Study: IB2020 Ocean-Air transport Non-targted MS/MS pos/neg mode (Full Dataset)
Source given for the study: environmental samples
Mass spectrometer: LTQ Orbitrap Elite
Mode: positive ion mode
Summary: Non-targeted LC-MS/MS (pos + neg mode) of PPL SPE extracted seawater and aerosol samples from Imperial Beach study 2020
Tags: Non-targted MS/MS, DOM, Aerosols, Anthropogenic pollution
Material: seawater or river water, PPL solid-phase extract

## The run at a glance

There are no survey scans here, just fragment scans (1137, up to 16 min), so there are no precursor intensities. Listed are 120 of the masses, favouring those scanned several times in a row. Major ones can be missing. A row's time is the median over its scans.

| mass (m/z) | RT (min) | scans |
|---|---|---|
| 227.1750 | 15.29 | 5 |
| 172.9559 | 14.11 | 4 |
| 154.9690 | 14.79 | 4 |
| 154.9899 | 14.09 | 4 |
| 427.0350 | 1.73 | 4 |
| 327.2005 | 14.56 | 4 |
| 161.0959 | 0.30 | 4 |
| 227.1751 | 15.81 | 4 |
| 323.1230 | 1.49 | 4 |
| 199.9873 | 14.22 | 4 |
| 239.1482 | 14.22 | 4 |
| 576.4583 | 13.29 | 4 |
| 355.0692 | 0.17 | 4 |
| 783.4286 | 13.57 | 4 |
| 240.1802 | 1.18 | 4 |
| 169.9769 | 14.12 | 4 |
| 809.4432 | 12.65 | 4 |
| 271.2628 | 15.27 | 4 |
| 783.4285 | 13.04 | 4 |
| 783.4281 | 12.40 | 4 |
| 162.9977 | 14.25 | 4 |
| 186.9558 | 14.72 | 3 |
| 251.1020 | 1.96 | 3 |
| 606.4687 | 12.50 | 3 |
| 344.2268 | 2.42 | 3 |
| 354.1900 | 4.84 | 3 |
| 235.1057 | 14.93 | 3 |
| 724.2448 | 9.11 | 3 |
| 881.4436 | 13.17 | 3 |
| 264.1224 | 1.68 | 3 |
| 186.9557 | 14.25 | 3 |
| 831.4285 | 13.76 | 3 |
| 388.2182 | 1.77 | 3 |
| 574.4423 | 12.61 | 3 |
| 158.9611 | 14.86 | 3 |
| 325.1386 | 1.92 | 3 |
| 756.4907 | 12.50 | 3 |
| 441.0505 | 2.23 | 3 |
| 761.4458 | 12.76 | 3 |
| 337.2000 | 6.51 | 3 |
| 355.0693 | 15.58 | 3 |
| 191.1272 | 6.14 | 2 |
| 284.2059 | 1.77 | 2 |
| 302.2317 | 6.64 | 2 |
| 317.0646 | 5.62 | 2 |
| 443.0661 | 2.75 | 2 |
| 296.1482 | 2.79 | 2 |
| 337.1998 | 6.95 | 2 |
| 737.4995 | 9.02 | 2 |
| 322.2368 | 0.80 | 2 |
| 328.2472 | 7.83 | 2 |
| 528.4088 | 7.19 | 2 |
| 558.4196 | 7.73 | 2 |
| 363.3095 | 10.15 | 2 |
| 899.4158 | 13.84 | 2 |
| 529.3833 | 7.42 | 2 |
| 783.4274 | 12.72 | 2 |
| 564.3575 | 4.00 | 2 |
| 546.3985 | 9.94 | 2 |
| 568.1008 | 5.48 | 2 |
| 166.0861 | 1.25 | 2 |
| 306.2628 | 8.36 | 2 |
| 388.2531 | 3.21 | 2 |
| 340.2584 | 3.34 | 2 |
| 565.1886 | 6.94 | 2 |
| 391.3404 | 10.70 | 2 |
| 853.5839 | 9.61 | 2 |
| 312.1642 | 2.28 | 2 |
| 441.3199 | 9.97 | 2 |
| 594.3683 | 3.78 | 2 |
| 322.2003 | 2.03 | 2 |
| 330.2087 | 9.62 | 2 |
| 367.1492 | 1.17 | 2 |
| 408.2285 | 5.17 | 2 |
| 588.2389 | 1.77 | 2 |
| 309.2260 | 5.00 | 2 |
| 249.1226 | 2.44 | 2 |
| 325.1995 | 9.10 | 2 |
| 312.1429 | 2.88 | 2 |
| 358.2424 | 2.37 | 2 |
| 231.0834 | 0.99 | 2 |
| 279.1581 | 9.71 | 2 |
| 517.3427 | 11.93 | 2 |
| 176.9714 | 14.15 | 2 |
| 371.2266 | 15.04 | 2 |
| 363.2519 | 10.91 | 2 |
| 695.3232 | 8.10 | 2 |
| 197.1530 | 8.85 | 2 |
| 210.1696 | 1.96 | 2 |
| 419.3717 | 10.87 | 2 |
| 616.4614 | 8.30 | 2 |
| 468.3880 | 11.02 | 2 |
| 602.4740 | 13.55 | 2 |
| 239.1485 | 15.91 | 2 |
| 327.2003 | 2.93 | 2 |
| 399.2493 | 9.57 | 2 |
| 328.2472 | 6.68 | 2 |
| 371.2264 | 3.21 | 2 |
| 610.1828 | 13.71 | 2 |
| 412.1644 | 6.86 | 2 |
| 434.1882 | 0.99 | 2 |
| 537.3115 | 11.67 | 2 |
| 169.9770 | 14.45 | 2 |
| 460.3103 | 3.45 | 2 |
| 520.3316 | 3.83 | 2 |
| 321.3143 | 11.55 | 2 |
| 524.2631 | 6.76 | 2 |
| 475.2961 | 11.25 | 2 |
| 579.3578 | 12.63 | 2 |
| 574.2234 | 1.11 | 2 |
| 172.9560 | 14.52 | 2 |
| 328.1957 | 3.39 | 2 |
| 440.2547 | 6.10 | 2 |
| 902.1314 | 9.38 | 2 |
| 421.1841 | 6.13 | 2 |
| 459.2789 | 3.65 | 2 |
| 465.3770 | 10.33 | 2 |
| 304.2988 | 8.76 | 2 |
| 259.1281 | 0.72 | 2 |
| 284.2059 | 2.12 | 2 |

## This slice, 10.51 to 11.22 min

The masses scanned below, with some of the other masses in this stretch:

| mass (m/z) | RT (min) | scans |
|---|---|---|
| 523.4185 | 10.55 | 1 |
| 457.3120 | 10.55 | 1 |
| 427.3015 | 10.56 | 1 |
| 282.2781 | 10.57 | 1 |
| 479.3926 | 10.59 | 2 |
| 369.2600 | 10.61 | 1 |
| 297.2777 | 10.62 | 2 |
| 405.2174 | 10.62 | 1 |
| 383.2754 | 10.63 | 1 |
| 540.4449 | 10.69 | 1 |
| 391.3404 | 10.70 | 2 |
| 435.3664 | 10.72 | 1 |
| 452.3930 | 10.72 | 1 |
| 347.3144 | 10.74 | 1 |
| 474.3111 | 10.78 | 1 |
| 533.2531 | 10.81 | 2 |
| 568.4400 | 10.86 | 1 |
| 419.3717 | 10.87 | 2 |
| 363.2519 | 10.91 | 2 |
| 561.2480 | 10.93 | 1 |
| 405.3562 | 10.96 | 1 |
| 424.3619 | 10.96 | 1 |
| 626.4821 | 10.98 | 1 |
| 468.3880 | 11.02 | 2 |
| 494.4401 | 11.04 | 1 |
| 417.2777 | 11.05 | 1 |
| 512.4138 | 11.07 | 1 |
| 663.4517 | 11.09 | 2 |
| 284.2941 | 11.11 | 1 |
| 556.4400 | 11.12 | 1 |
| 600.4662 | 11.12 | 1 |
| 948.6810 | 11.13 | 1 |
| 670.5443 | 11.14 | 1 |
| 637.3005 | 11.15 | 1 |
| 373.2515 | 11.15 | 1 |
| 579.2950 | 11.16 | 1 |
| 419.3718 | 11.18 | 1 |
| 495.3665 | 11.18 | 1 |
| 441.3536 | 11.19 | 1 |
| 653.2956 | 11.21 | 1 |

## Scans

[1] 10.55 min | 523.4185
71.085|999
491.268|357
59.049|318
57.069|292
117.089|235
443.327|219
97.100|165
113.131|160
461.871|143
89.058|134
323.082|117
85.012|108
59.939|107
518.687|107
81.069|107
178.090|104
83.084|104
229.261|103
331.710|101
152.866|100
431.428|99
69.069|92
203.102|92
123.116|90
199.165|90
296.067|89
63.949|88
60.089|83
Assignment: Tentative composition C28H59O8+.
Chance of each structure for C28H58O8 [M+H]+:
  0.20 CCCCCCCCCCCCCCOCCOCCOCCOCCOCCOCCOCCO
  0.80 none of these

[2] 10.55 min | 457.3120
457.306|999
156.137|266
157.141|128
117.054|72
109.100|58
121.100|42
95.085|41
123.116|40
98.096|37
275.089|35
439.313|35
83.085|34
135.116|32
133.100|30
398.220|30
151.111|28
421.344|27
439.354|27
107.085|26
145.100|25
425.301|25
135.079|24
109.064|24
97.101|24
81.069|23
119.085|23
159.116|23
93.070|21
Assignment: The ion is C23H46NaO7+. Another ion of the same compound would help confirm this.

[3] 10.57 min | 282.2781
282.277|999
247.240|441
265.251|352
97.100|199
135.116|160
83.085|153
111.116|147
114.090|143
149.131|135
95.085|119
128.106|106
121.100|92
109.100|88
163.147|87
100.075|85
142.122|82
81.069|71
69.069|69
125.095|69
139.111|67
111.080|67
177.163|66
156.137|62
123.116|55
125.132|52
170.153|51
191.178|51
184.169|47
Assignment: Precursor loses NH3 to 265.251, H2O + NH3 to 247.240. A weak lead: FA 18:1 amide, C18H35NO, [M+H]+.

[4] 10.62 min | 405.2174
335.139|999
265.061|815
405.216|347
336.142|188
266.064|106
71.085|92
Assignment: Ion C23H34O4P+, likely [M+H]+ of C23H33O4P; structure open.
Chance of each structure for C23H33O4P [M+H]+:
  0.17 CCC(C)(C)c1ccc(OP(=O)(OC)Oc2ccc(C(C)(C)CC)cc2)cc1 (in silico)
  0.83 none of these

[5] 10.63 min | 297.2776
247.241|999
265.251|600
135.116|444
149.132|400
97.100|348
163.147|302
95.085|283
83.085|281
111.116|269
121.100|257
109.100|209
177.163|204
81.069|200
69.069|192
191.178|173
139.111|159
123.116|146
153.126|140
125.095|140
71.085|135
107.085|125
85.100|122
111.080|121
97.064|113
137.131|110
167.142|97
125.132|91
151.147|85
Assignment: Precursor loses CH4O to 265.251. Ion C19H37O2+, likely [M+H]+ of C19H36O2; structure open.

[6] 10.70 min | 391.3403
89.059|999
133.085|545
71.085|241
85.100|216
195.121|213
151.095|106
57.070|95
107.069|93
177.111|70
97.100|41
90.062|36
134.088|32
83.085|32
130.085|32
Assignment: Tentatively 2-[2-[2-(2-tetradecoxyethoxy)ethoxy]ethoxy]ethanol, CCCCCCCCCCCCCCOCCOCCOCCOCCO or a related isomer (C22H46O5, [M+H]+).

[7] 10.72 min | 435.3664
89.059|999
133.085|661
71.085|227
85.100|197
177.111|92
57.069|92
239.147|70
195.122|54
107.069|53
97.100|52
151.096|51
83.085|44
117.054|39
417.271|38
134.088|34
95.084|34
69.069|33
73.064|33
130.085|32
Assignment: Tentatively CCCCCCCCCCCCCCOCCOCCOCCOCCOCCO or a related isomer (C24H50O6, [M+H]+).

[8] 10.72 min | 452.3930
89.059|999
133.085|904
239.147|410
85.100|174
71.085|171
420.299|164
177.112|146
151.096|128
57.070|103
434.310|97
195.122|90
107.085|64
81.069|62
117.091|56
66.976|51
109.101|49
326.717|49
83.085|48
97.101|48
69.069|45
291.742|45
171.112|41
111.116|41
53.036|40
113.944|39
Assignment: Appears at about the same time as scan 7, and together they fit one molecule, C24H50O6, as [M+H]+ there and [M+NH4]+ here. [M+NH4]+ of C24H50O6; probably CCCCCCCCCCCCCCOCCOCCOCCOCCOCCO or a near isomer. Class: Organooxygen compounds.

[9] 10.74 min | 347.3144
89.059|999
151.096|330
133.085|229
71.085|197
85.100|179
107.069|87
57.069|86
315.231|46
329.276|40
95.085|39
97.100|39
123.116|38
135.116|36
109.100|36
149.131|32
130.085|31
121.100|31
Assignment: Tentatively 2-[2-(2-tetradecoxyethoxy)ethoxy]ethanol, CCCCCCCCCCCCCCOCCOCCOCCO or a related isomer (C20H42O4, [M+H]+). Class: Organooxygen compounds.

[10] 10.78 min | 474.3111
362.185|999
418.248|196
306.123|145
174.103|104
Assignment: Precursor loses C4H8 to 418.248. Tentative composition C28H45NO3P+.
Chance of each structure for C28H44NO3P [M+H]+:
  0.18 CC(C)(C)c1ccc(OP(N)(=O)Oc2ccc(C(C)(C)C)cc2C(C)(C)C)c(C(C)(C)C)c1 (in silico)
  0.82 none of these

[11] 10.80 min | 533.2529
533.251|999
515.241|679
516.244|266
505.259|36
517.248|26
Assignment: Precursor loses H2O to 515.241. Tentative composition C33H33N4O3+.

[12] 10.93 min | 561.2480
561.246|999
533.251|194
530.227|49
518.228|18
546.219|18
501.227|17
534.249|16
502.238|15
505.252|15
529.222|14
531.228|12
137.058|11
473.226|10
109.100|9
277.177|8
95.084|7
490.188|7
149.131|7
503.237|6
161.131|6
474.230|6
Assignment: Precursor loses CO to 533.251. Tentative composition C34H33N4O4+.

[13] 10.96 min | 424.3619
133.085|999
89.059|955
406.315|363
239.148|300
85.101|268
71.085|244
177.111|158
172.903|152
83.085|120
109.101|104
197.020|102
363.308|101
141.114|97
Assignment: Tentatively Laureth-5, CCCCCCCCCCCCOCCOCCOCCOCCOCCO or a related isomer (C22H46O6, [M+NH4]+).

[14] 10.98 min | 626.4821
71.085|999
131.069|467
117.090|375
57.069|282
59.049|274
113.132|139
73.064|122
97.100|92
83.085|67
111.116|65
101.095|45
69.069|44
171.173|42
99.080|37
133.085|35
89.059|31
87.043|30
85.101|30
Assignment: Tentatively CCCCCCCCCCCCCCCC(=O)OCCOCCOCCOCCOCCOCCOCCOCCO or a related isomer (C32H64O10, [M+NH4]+). This scan alone may not settle the call.

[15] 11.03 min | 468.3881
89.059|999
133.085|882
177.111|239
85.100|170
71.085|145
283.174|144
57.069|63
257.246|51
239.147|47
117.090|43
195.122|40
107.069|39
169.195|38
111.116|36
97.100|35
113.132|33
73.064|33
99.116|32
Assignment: Ion C24H54NO7+, likely [M+NH4]+ of C24H50O7; structure open. Class: Organooxygen compounds.
Chance of each structure for C24H50O7 [M+NH4]+:
  0.38 Hexaethylene glycol monododecyl ether, CCCCCCCCCCCCOCCOCCOCCOCCOCCOCCO
  0.05 CCCCCCCCCCC(C)OCCOCCOCCOCCOCCOCCO (in silico)
  0.57 none of these

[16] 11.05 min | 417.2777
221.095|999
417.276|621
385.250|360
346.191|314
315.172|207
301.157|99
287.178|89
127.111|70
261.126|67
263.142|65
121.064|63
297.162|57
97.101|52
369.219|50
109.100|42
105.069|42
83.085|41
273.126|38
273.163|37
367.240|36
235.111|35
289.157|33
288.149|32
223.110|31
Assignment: Precursor loses CH4O to 385.250. Small ions: 127.111 C8H15O+, 121.064 C8H9O+, 97.101 C7H13+. Ranked ion formulas (unconfirmed): C29H37O2+, score 0.86.

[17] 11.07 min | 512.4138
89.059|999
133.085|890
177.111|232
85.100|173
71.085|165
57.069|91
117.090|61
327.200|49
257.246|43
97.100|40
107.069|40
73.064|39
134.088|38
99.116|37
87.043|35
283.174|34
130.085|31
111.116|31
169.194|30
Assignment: Tentatively Dodecylheptaglycol, CCCCCCCCCCCCOCCOCCOCCOCCOCCOCCOCCO or a related isomer (C26H54O8, [M+NH4]+).

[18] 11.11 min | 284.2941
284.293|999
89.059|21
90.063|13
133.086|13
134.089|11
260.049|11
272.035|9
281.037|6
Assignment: The ion is C18H38NO+. This scan alone may not settle the call.

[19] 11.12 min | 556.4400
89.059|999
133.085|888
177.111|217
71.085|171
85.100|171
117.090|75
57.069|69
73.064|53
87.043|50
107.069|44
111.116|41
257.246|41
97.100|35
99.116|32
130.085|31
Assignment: Tentatively Octaethylene glycol monododecyl ether, CCCCCCCCCCCCOCCOCCOCCOCCOCCOCCOCCOCCO or a related isomer (C28H58O9, [M+NH4]+). Class: Organooxygen compounds.

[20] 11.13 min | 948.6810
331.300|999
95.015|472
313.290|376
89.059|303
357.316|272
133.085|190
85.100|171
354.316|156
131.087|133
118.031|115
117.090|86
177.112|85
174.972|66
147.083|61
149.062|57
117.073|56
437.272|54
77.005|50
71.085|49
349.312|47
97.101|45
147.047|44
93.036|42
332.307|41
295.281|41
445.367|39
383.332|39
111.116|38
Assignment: Small ions: 133.085 C6H13O3+, 117.090 C6H13O2+, 89.059 C4H9O2+, 85.100 C6H13+.

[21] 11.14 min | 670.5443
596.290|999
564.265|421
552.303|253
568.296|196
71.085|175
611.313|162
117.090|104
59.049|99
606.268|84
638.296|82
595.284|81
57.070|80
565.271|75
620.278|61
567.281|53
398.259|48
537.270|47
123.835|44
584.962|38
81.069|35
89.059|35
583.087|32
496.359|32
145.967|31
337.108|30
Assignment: Tentative composition C35H76NO10+. This scan alone may not settle the call. Much of the strong signal is not assigned to this ion.

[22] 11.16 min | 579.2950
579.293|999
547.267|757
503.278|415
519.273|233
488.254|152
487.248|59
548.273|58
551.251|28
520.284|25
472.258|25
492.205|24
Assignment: Precursor loses CH4O to 547.267, C2H4O2 to 519.273. Tentative composition C35H39N4O4+.
Chance of each structure for C35H38N4O4 [M+H]+:
  0.19 C=Cc1c2[nH]c(c1C)C=C1NC(=C3c4[nH]c(c(C)c4C(=O)C3C(=O)OC)C=c3[nH]c(c(C)c3CC)=C2)C(CCC=O)C1C
  0.13 C=Cc1c2[nH]c(c1C)C=C1NC(=C3c4[nH]c(c(C)c4C(=O)C3C(=O)OC)C=c3[nH]c(c(C=O)c3CC)=C2)C(CCC)C1C
  0.05 C=Cc1c(C)c2cc3nc(cc4nc(cc5[nH]c(cc1[nH]2)c(C)c5CC)C(C)=C4CCC(=O)OC)C(CCC(=O)O)=C3C
  0.03 CCc1c(C)c2cc3[nH]c(cc4nc(c5c6nc(cc1[nH]2)C(C)=C6CC5)C(CCC(=O)OC)C4C)c(C)c3C=CC(=O)O
  0.60 none of these

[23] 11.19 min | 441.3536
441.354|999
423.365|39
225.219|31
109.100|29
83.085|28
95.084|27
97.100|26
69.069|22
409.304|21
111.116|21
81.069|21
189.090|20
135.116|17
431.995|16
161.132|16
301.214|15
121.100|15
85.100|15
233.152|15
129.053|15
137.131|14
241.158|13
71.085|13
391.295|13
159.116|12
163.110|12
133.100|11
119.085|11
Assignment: Ion C24H50NaO5+, likely [M+Na]+ of C24H50O5; structure open. Another ion of the same compound would help confirm this.

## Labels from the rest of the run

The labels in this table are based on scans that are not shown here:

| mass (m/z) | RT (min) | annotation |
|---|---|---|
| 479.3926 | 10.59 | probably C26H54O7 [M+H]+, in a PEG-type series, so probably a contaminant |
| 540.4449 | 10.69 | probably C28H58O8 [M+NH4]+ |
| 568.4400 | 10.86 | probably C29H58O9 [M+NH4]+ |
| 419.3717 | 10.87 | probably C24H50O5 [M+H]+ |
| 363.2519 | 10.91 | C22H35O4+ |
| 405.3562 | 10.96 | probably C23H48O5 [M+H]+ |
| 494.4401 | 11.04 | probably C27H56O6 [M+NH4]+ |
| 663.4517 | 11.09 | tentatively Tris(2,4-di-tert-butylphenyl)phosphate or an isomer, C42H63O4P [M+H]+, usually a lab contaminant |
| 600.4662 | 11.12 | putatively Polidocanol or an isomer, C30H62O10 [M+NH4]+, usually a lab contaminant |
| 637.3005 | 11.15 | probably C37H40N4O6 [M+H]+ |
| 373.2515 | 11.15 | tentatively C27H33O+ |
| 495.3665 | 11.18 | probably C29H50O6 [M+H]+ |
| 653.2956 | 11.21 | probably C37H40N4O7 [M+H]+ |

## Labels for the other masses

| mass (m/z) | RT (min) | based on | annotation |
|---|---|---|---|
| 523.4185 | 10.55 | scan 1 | tentatively C28H59O8+, in a PEG-type series, so probably a contaminant |
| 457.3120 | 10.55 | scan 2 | probably C23H46NaO7+ |
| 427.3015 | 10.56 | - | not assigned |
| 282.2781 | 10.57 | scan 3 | tentatively FA 18:1 amide, C18H35NO [M+H]+, usually a lab contaminant |
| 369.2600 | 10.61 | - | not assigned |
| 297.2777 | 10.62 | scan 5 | probably C19H36O2 [M+H]+ |
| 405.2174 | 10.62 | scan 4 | probably C23H33O4P [M+H]+ |
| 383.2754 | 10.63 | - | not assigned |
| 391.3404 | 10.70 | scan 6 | tentatively 2-[2-[2-(2-tetradecoxyethoxy)ethoxy]ethoxy]ethanol or an isomer, C22H46O5 [M+H]+, usually a lab contaminant |
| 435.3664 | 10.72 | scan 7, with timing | probably [M+H]+ of the molecule that gives 452.3930 (likely CCCCCCCCCCCCCCOCCOCCOCCOCCOCCO or an isomer), usually a lab contaminant |
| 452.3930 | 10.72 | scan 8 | likely CCCCCCCCCCCCCCOCCOCCOCCOCCOCCO or an isomer, C24H50O6 [M+NH4]+, usually a lab contaminant |
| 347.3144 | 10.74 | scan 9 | tentatively 2-[2-(2-tetradecoxyethoxy)ethoxy]ethanol or an isomer, C20H42O4 [M+H]+, usually a lab contaminant |
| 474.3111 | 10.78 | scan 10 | tentatively C28H45NO3P+ |
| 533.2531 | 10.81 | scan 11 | tentatively C33H33N4O3+ |
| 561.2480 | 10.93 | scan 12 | tentatively C34H33N4O4+ |
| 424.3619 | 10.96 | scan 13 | tentatively Laureth-5 or an isomer, C22H46O6 [M+NH4]+, usually a lab contaminant |
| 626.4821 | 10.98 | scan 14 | tentatively CCCCCCCCCCCCCCCC(=O)OCCOCCOCCOCCOCCOCCOCCOCCO or an isomer, C32H64O10 [M+NH4]+, usually a lab contaminant |
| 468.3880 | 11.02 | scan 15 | probably C24H50O7 [M+NH4]+, in a PEG-type series, so probably a contaminant |
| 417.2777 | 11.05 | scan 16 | not assigned |
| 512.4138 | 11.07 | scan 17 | tentatively Dodecylheptaglycol or an isomer, C26H54O8 [M+NH4]+, usually a lab contaminant |
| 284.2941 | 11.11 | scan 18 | probably C18H38NO+ |
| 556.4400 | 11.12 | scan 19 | tentatively Octaethylene glycol monododecyl ether or an isomer, C28H58O9 [M+NH4]+, usually a lab contaminant |
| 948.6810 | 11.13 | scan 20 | not assigned |
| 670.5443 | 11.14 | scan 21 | tentatively C35H76NO10+ (the spectrum may be mixed) |
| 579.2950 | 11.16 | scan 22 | tentatively C35H39N4O4+ |
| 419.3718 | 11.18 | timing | probably [M+H]+ of the molecule that gives 441.3536 (C24H50O5) |
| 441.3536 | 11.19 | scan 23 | probably C24H50O5 [M+Na]+ |

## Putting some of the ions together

- At 10.72 min, 2 masses probably come from one molecule, likely CCCCCCCCCCCCCCOCCOCCOCCOCCOCCO or an isomer (C24H50O6), usually a lab contaminant: 452.3930 [M+NH4]+ and 435.3664 [M+H]+.
- At 11.19 min, 2 masses probably come from one molecule, C24H50O5: 441.3536 [M+Na]+ and 419.3718 [M+H]+.